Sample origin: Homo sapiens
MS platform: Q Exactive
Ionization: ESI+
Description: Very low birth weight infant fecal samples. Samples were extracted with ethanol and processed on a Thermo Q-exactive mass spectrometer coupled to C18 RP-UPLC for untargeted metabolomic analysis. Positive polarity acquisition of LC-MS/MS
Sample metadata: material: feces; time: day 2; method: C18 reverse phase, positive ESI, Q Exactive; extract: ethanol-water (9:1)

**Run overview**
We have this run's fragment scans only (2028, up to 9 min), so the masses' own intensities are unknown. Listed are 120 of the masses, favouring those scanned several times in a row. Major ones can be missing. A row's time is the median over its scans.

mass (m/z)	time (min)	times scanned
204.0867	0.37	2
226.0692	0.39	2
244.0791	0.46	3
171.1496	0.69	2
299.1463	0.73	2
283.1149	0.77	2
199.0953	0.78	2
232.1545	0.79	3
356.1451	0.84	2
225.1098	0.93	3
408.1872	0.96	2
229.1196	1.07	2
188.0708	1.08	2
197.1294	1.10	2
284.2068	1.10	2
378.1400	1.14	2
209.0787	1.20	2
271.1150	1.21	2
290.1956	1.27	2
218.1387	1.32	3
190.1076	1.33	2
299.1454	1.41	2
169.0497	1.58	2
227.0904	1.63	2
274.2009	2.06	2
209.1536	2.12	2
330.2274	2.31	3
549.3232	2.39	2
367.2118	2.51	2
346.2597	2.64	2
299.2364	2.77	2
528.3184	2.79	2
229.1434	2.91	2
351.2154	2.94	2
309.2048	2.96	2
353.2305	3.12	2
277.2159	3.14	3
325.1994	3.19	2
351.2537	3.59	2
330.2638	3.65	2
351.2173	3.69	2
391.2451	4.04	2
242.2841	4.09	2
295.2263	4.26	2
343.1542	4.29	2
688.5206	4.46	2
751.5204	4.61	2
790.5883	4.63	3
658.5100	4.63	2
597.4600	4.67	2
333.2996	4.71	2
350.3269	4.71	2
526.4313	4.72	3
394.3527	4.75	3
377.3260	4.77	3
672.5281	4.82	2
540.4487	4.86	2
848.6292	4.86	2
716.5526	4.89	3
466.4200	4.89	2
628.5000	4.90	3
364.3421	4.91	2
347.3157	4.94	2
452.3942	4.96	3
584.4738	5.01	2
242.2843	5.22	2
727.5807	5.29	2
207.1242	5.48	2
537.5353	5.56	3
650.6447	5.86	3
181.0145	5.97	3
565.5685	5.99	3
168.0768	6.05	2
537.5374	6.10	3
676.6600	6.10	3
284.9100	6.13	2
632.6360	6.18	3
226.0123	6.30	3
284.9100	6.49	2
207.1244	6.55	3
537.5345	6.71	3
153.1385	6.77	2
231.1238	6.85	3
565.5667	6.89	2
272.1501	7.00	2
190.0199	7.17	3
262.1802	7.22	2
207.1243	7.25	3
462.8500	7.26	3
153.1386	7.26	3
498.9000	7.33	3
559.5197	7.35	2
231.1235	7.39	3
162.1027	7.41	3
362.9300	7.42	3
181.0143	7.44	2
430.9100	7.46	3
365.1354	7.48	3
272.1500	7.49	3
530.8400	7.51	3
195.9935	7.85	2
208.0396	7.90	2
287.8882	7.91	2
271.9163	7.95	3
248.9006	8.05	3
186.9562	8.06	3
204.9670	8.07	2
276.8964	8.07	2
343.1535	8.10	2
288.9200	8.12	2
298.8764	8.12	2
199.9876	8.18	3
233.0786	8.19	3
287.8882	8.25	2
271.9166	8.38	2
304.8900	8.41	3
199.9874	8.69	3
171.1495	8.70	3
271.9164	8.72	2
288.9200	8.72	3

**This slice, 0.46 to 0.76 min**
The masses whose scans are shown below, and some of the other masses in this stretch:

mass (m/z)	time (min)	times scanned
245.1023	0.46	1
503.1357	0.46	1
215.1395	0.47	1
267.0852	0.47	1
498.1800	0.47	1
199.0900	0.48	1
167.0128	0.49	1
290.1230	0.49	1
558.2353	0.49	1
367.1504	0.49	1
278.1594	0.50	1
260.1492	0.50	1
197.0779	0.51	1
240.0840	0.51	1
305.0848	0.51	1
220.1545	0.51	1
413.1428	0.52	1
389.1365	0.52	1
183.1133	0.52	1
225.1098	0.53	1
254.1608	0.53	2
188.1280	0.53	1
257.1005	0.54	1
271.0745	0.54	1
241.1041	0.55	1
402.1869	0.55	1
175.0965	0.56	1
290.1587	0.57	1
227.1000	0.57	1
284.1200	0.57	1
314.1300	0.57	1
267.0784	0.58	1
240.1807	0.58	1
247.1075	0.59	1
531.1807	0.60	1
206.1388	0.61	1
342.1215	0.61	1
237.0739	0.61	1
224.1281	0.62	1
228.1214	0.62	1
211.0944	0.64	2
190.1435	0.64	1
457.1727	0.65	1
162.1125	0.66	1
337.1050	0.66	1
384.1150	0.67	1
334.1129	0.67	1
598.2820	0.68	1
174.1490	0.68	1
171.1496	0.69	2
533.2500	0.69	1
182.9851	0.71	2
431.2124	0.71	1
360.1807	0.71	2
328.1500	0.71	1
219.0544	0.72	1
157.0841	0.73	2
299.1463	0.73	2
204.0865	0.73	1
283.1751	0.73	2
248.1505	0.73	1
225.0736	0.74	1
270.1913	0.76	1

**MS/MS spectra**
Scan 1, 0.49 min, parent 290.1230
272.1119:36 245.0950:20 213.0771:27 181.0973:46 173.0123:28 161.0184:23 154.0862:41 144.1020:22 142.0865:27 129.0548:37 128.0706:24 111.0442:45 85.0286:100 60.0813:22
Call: Likely formula C12H19NO7 ([M+H]+, ion C12H20NO7+).

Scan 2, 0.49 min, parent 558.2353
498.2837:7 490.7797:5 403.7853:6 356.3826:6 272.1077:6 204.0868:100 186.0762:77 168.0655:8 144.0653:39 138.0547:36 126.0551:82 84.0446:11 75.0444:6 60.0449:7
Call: Likely formula C22H39NO15 ([M+H]+, ion C22H40NO15+).

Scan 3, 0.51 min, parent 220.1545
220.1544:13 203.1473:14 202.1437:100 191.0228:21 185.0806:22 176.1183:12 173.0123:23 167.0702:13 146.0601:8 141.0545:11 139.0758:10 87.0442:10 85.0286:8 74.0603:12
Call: Likely formula C10H21NO4 ([M+H]+, ion C10H22NO4+).

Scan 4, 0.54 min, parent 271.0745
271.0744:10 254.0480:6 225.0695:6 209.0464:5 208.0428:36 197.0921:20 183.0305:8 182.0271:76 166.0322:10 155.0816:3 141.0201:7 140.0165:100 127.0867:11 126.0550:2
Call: [M+H]+ of C11H14N2O4S, probably 3-(Cystein-S-yl)paracetamol, CC(=O)Nc1ccc(O)c(SCC(N)C(=O)O)c1.
Chance of each structure for C11H14N2O4S [M+H]+: 3-(Cystein-S-yl)paracetamol, CC(=O)Nc1ccc(O)c(SCC(N)C(=O)O)c1, p=0.76; something else, p=0.24

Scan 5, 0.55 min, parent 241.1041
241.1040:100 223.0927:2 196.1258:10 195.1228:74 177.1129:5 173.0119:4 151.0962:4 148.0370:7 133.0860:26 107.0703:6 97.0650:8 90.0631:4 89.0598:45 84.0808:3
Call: Best ion formula, uncertain: C10H18NaO5+.

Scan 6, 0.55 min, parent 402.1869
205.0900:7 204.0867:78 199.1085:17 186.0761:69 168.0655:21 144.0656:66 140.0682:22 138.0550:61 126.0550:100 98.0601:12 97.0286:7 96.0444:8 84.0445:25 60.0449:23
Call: Precursor loses C8H13NO5 to 199.1085. Likely formula C17H27N3O8 ([M+H]+, ion C17H28N3O8+).

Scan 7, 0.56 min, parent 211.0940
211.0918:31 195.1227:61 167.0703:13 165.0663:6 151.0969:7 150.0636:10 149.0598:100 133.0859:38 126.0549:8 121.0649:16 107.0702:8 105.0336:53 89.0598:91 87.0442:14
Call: Best ion formula, uncertain: C9H16NaO4+. May be an in-source fragment.

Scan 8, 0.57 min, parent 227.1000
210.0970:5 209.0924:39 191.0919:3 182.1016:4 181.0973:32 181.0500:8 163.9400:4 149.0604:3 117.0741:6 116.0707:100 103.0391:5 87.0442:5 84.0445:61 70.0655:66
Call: Likely formula C10H14N2O4 ([M+H]+, ion C10H15N2O4+).

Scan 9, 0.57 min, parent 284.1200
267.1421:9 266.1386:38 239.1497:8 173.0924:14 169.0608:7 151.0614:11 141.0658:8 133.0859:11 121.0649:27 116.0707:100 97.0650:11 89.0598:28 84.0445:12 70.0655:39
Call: Small ions: 116.0707 C5H10NO2+, 89.0598 C4H9O2+, 84.0445 C4H6NO+, 70.0655 C4H8N+. Commonly read as 89.0598 (polyethylene glycol unit), 70.0655 (proline immonium), though other structures fit.

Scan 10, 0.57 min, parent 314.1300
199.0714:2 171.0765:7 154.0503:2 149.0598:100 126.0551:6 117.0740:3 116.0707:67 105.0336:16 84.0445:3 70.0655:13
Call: Small ions: 116.0707 C5H10NO2+, 70.0655 C4H8N+.

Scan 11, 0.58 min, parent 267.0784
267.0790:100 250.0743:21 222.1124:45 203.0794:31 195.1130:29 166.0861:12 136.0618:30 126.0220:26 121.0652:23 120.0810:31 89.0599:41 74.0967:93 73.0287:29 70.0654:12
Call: Likely formula C10H16N2O3S ([M+Na]+, ion C10H16N2NaO3S+). This scan alone may not settle the call.
Chance of each structure for C10H16N2O3S [M+Na]+: Cyclo(L-Pro-OMet), C[S+]([O-])CCC1NC(=O)C2CCCN2C1=O, p=0.28; something else, p=0.72

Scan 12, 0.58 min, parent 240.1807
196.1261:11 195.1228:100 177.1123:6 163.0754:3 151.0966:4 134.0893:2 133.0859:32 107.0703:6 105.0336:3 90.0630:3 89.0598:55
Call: Precursor loses C2H7N to 195.1228. [M+NH4]+ of C10H22O5, probably 3,6,9,12-Tetraoxatetradecan-1-ol, CCOCCOCCOCCOCCO.
Chance of each structure for C10H22O5 [M+NH4]+: 3,6,9,12-Tetraoxatetradecan-1-ol, CCOCCOCCOCCOCCO, p=0.73; something else, p=0.27

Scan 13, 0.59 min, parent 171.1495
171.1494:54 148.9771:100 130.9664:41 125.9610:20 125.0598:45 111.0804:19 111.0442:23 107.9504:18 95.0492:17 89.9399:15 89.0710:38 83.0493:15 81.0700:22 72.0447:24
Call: Best ion formula, uncertain: C9H19N2O+. Some main peaks are unassigned, so the spectrum may be mixed.

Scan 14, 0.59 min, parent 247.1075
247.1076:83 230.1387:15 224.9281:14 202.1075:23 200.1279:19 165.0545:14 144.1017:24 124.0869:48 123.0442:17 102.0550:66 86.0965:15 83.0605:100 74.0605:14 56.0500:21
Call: Likely formula C13H14N2O3 ([M+H]+, ion C13H15N2O3+).

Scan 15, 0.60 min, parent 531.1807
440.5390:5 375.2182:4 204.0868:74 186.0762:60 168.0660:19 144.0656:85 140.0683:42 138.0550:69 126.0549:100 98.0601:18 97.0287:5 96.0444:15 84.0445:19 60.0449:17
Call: Likely formula C22H30N2O13 ([M+H]+, ion C22H31N2O13+). Likely class: Organooxygen compounds.

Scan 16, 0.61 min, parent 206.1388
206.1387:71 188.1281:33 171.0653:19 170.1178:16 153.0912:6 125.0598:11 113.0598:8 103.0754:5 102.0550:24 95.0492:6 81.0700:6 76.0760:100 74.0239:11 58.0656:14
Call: Formula C9H19NO4, ion [M+H]+. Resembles Dexpanthenol (CC(C)(CO)C(O)C(=O)NCCCO) but not peak for peak; possibly an isomer.

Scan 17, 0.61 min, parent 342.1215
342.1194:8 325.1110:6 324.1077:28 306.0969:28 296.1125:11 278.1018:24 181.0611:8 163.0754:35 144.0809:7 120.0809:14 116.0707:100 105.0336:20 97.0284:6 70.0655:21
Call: Small ions: 144.0809 C10H10N+, 120.0809 C8H10N+, 116.0707 C5H10NO2+, 70.0655 C4H8N+. Commonly read as 70.0655 (proline immonium), though other structures fit.

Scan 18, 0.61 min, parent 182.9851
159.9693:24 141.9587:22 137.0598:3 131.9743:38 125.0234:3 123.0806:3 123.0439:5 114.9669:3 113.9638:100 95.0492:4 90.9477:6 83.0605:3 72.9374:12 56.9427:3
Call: Likely inorganic or metal-containing ion.

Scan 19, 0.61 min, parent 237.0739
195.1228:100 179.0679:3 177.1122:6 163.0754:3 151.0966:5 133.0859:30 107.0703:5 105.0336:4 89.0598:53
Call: Best ion formula, uncertain: C10H14NaO5+. This ion alone may not settle the call. Some main peaks are unassigned, so the spectrum may be mixed.

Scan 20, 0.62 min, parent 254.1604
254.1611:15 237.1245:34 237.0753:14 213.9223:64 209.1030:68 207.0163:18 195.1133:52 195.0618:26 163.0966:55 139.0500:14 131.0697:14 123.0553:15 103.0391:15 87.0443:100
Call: Precursor loses C2H7N to 209.1030, C3H9NO2 to 163.0966. Best ion formula, uncertain: C10H24NO6+. This scan alone may not settle the call.

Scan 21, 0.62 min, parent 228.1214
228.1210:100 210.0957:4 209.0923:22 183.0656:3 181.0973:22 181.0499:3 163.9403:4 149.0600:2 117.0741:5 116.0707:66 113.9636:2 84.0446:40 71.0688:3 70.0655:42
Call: Elutes with scan 16, and together they fit one molecule, C9H19NO4, as [M+H]+ there and [M+Na]+ here. The ion is then C9H19NNaO4+.

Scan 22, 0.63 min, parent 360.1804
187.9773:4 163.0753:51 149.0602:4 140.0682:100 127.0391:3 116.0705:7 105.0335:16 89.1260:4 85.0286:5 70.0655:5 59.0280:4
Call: Best ion formula, uncertain: C20H26NO5+. This scan alone may not settle the call. Some main peaks are unassigned, so the spectrum may be mixed.

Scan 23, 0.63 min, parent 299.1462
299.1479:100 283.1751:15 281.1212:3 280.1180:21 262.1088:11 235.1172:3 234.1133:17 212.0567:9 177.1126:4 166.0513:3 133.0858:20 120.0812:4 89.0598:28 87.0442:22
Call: Small ions: 120.0812 C8H10N+, 89.0598 C4H9O2+, 87.0442 C4H7O2+. Commonly read as 89.0598 (polyethylene glycol unit), though other structures fit.

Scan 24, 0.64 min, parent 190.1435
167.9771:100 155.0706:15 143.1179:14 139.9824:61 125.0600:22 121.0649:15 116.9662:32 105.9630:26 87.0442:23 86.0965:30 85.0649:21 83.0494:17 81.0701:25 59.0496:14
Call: Best ion formula, uncertain: C9H20NO3+. Some main peaks are unassigned, so the spectrum may be mixed.

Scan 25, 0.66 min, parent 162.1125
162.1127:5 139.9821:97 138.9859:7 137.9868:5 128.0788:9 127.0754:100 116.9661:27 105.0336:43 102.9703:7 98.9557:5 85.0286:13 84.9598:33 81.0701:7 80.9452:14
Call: Precursor loses H2O + NH3 to 127.0754. Likely formula C7H12O3 ([M+NH4]+, ion C7H16NO3+). Some main peaks are unassigned, so the spectrum may be mixed.

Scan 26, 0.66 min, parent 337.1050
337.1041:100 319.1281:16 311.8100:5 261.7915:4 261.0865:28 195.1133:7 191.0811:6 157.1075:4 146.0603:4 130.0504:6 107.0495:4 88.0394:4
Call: Small ions: 130.0504 C5H8NO3+, 88.0394 C3H6NO2+.

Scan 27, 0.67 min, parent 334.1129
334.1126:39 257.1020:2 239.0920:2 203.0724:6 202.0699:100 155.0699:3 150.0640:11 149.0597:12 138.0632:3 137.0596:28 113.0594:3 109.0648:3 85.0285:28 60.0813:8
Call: Likely formula C12H17N5O5 ([M+Na]+, ion C12H17N5NaO5+).

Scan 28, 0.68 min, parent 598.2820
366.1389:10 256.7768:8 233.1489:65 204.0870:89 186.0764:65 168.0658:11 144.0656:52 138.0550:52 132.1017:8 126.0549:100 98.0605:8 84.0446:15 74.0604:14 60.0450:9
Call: Likely formula C24H43N3O14 ([M+H]+, ion C24H44N3O14+).
Chance of each structure for C24H43N3O14 [M+H]+: CCC(C)C(NC(=O)C(N)C(C)OC1OC(CO)C(O)C(OC2OC(CO)C(O)C(O)C2O)C1NC(C)=O)C(=O)O (in silico), p=0.08; CC(=O)NC1C(OC(C)C(N)C(=O)NC(CC(C)C)C(=O)O)OC(CO)C(O)C1OC1OC(CO)C(O)C(O)C1O (in silico), p=0.04; something else, p=0.88

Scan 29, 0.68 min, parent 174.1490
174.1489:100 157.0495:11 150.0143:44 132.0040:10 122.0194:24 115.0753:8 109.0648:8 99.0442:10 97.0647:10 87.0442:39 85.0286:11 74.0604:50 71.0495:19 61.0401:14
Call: Precursor loses C3H9N to 115.0753. [M+H]+ of C9H19NO2; best candidate, uncertain: CC1(C)CC(O)CC(C)(C)N1O.
Chance of each structure for C9H19NO2 [M+H]+: CC1(C)CC(O)CC(C)(C)N1O, p=0.54; 3,3,7,7-tetramethyloxazepan-5-ol, CC1(C)CC(O)CC(C)(C)ON1, p=0.03; something else, p=0.43

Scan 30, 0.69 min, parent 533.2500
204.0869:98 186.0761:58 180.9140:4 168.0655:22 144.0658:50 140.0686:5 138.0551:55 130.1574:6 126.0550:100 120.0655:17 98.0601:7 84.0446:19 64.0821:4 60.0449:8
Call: Small ions: 144.0658 C6H10NO3+, 120.0655 C4H10NO3+, 84.0446 C4H6NO+, 60.0449 C2H6NO+. Commonly read as 84.0446 (glutamate or glutamine fragment), though other structures fit.

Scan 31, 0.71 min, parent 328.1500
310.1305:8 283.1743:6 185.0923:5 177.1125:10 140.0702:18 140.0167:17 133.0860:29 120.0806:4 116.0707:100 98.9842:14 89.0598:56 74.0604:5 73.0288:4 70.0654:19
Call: Likely formula C14H21N3O6 ([M+H]+, ion C14H22N3O6+).

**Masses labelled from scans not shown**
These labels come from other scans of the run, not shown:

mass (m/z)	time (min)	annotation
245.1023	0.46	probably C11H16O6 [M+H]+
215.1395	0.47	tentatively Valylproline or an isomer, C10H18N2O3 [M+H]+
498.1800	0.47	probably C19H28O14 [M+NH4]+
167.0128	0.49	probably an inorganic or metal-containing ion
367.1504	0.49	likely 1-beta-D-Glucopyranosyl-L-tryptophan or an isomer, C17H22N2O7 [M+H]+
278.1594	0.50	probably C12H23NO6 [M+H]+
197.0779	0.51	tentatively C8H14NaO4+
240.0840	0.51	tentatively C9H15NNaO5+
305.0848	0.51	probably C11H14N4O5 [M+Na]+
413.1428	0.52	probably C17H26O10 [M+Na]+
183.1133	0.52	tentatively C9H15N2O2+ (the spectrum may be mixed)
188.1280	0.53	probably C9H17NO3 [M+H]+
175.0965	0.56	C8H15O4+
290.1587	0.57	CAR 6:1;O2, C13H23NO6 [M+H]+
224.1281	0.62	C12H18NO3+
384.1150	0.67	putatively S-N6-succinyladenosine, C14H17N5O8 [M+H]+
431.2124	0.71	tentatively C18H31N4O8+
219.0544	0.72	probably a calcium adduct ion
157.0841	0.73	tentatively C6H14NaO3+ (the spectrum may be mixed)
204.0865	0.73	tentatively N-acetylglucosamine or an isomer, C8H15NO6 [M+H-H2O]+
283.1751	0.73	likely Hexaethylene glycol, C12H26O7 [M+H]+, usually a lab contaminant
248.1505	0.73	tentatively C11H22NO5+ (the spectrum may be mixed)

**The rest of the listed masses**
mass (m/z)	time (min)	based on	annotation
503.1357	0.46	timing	probably [M+Na]+ of the molecule that gives 498.1800 (C19H28O14)
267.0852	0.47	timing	probably [M+Na]+ of the molecule that gives 245.1023 (C11H16O6)
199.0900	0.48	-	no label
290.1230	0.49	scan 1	probably C12H19NO7 [M+H]+
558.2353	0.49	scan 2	probably C22H39NO15 [M+H]+
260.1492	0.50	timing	probably [M+H-H2O]+ of the molecule that gives 278.1594 (C12H23NO6)
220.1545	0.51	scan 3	probably C10H21NO4 [M+H]+
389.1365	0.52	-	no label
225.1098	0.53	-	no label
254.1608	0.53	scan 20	tentatively C10H24NO6+
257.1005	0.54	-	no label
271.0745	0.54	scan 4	likely 3-(Cystein-S-yl)paracetamol, C11H14N2O4S [M+H]+
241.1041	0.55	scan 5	tentatively C10H18NaO5+
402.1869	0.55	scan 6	probably C17H27N3O8 [M+H]+
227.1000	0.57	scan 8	probably C10H14N2O4 [M+H]+
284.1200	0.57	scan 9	no label
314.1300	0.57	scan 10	no label
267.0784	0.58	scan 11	probably C10H16N2O3S [M+Na]+
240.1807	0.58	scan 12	likely 3,6,9,12-Tetraoxatetradecan-1-ol, C10H22O5 [M+NH4]+, usually a lab contaminant
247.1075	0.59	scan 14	probably C13H14N2O3 [M+H]+
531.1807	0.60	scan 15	probably C22H30N2O13 [M+H]+
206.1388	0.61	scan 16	tentatively Dexpanthenol or an isomer, C9H19NO4 [M+H]+
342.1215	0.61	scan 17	no label
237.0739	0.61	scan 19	tentatively C10H14NaO5+ (the spectrum may be mixed)
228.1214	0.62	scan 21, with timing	probably [M+Na]+ of the molecule that gives 206.1388 (tentatively Dexpanthenol or an isomer)
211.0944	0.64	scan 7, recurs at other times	tentatively C9H16NaO4+ (perhaps background, or a peak's tail)
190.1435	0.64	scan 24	tentatively C9H20NO3+ (the spectrum may be mixed)
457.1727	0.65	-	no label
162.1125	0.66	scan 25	probably C7H12O3 [M+NH4]+ (the spectrum may be mixed)
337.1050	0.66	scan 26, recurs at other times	no label (perhaps background, or a peak's tail)
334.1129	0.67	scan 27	probably C12H17N5O5 [M+Na]+
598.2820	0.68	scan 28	probably C24H43N3O14 [M+H]+
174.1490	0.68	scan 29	tentatively CC1(C)CC(O)CC(C)(C)N1O, C9H19NO2 [M+H]+
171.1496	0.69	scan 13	tentatively C9H19N2O+ (the spectrum may be mixed)
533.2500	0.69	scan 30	no label
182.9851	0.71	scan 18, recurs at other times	probably an inorganic or metal-containing ion (perhaps background, or a peak's tail)
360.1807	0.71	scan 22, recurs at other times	tentatively C20H26NO5+ (the spectrum may be mixed) (perhaps background, or a peak's tail)
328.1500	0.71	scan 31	probably C14H21N3O6 [M+H]+
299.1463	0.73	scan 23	no label
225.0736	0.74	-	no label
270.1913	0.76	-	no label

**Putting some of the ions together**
- At 0.46 min, 2 masses probably come from one molecule, C11H16O6: 245.1023 [M+H]+ and 267.0852 [M+Na]+.
- At 0.47 min, 2 masses probably come from one molecule, C19H28O14: 498.1800 [M+NH4]+ and 503.1357 [M+Na]+.
- At 0.50 min, 2 masses probably come from one molecule, C12H23NO6: 278.1594 [M+H]+ and 260.1492 [M+H-H2O]+.
- At 0.61 min, 2 masses probably come from one molecule, tentatively Dexpanthenol or an isomer (C9H19NO4): 206.1388 [M+H]+ and 228.1214 [M+Na]+.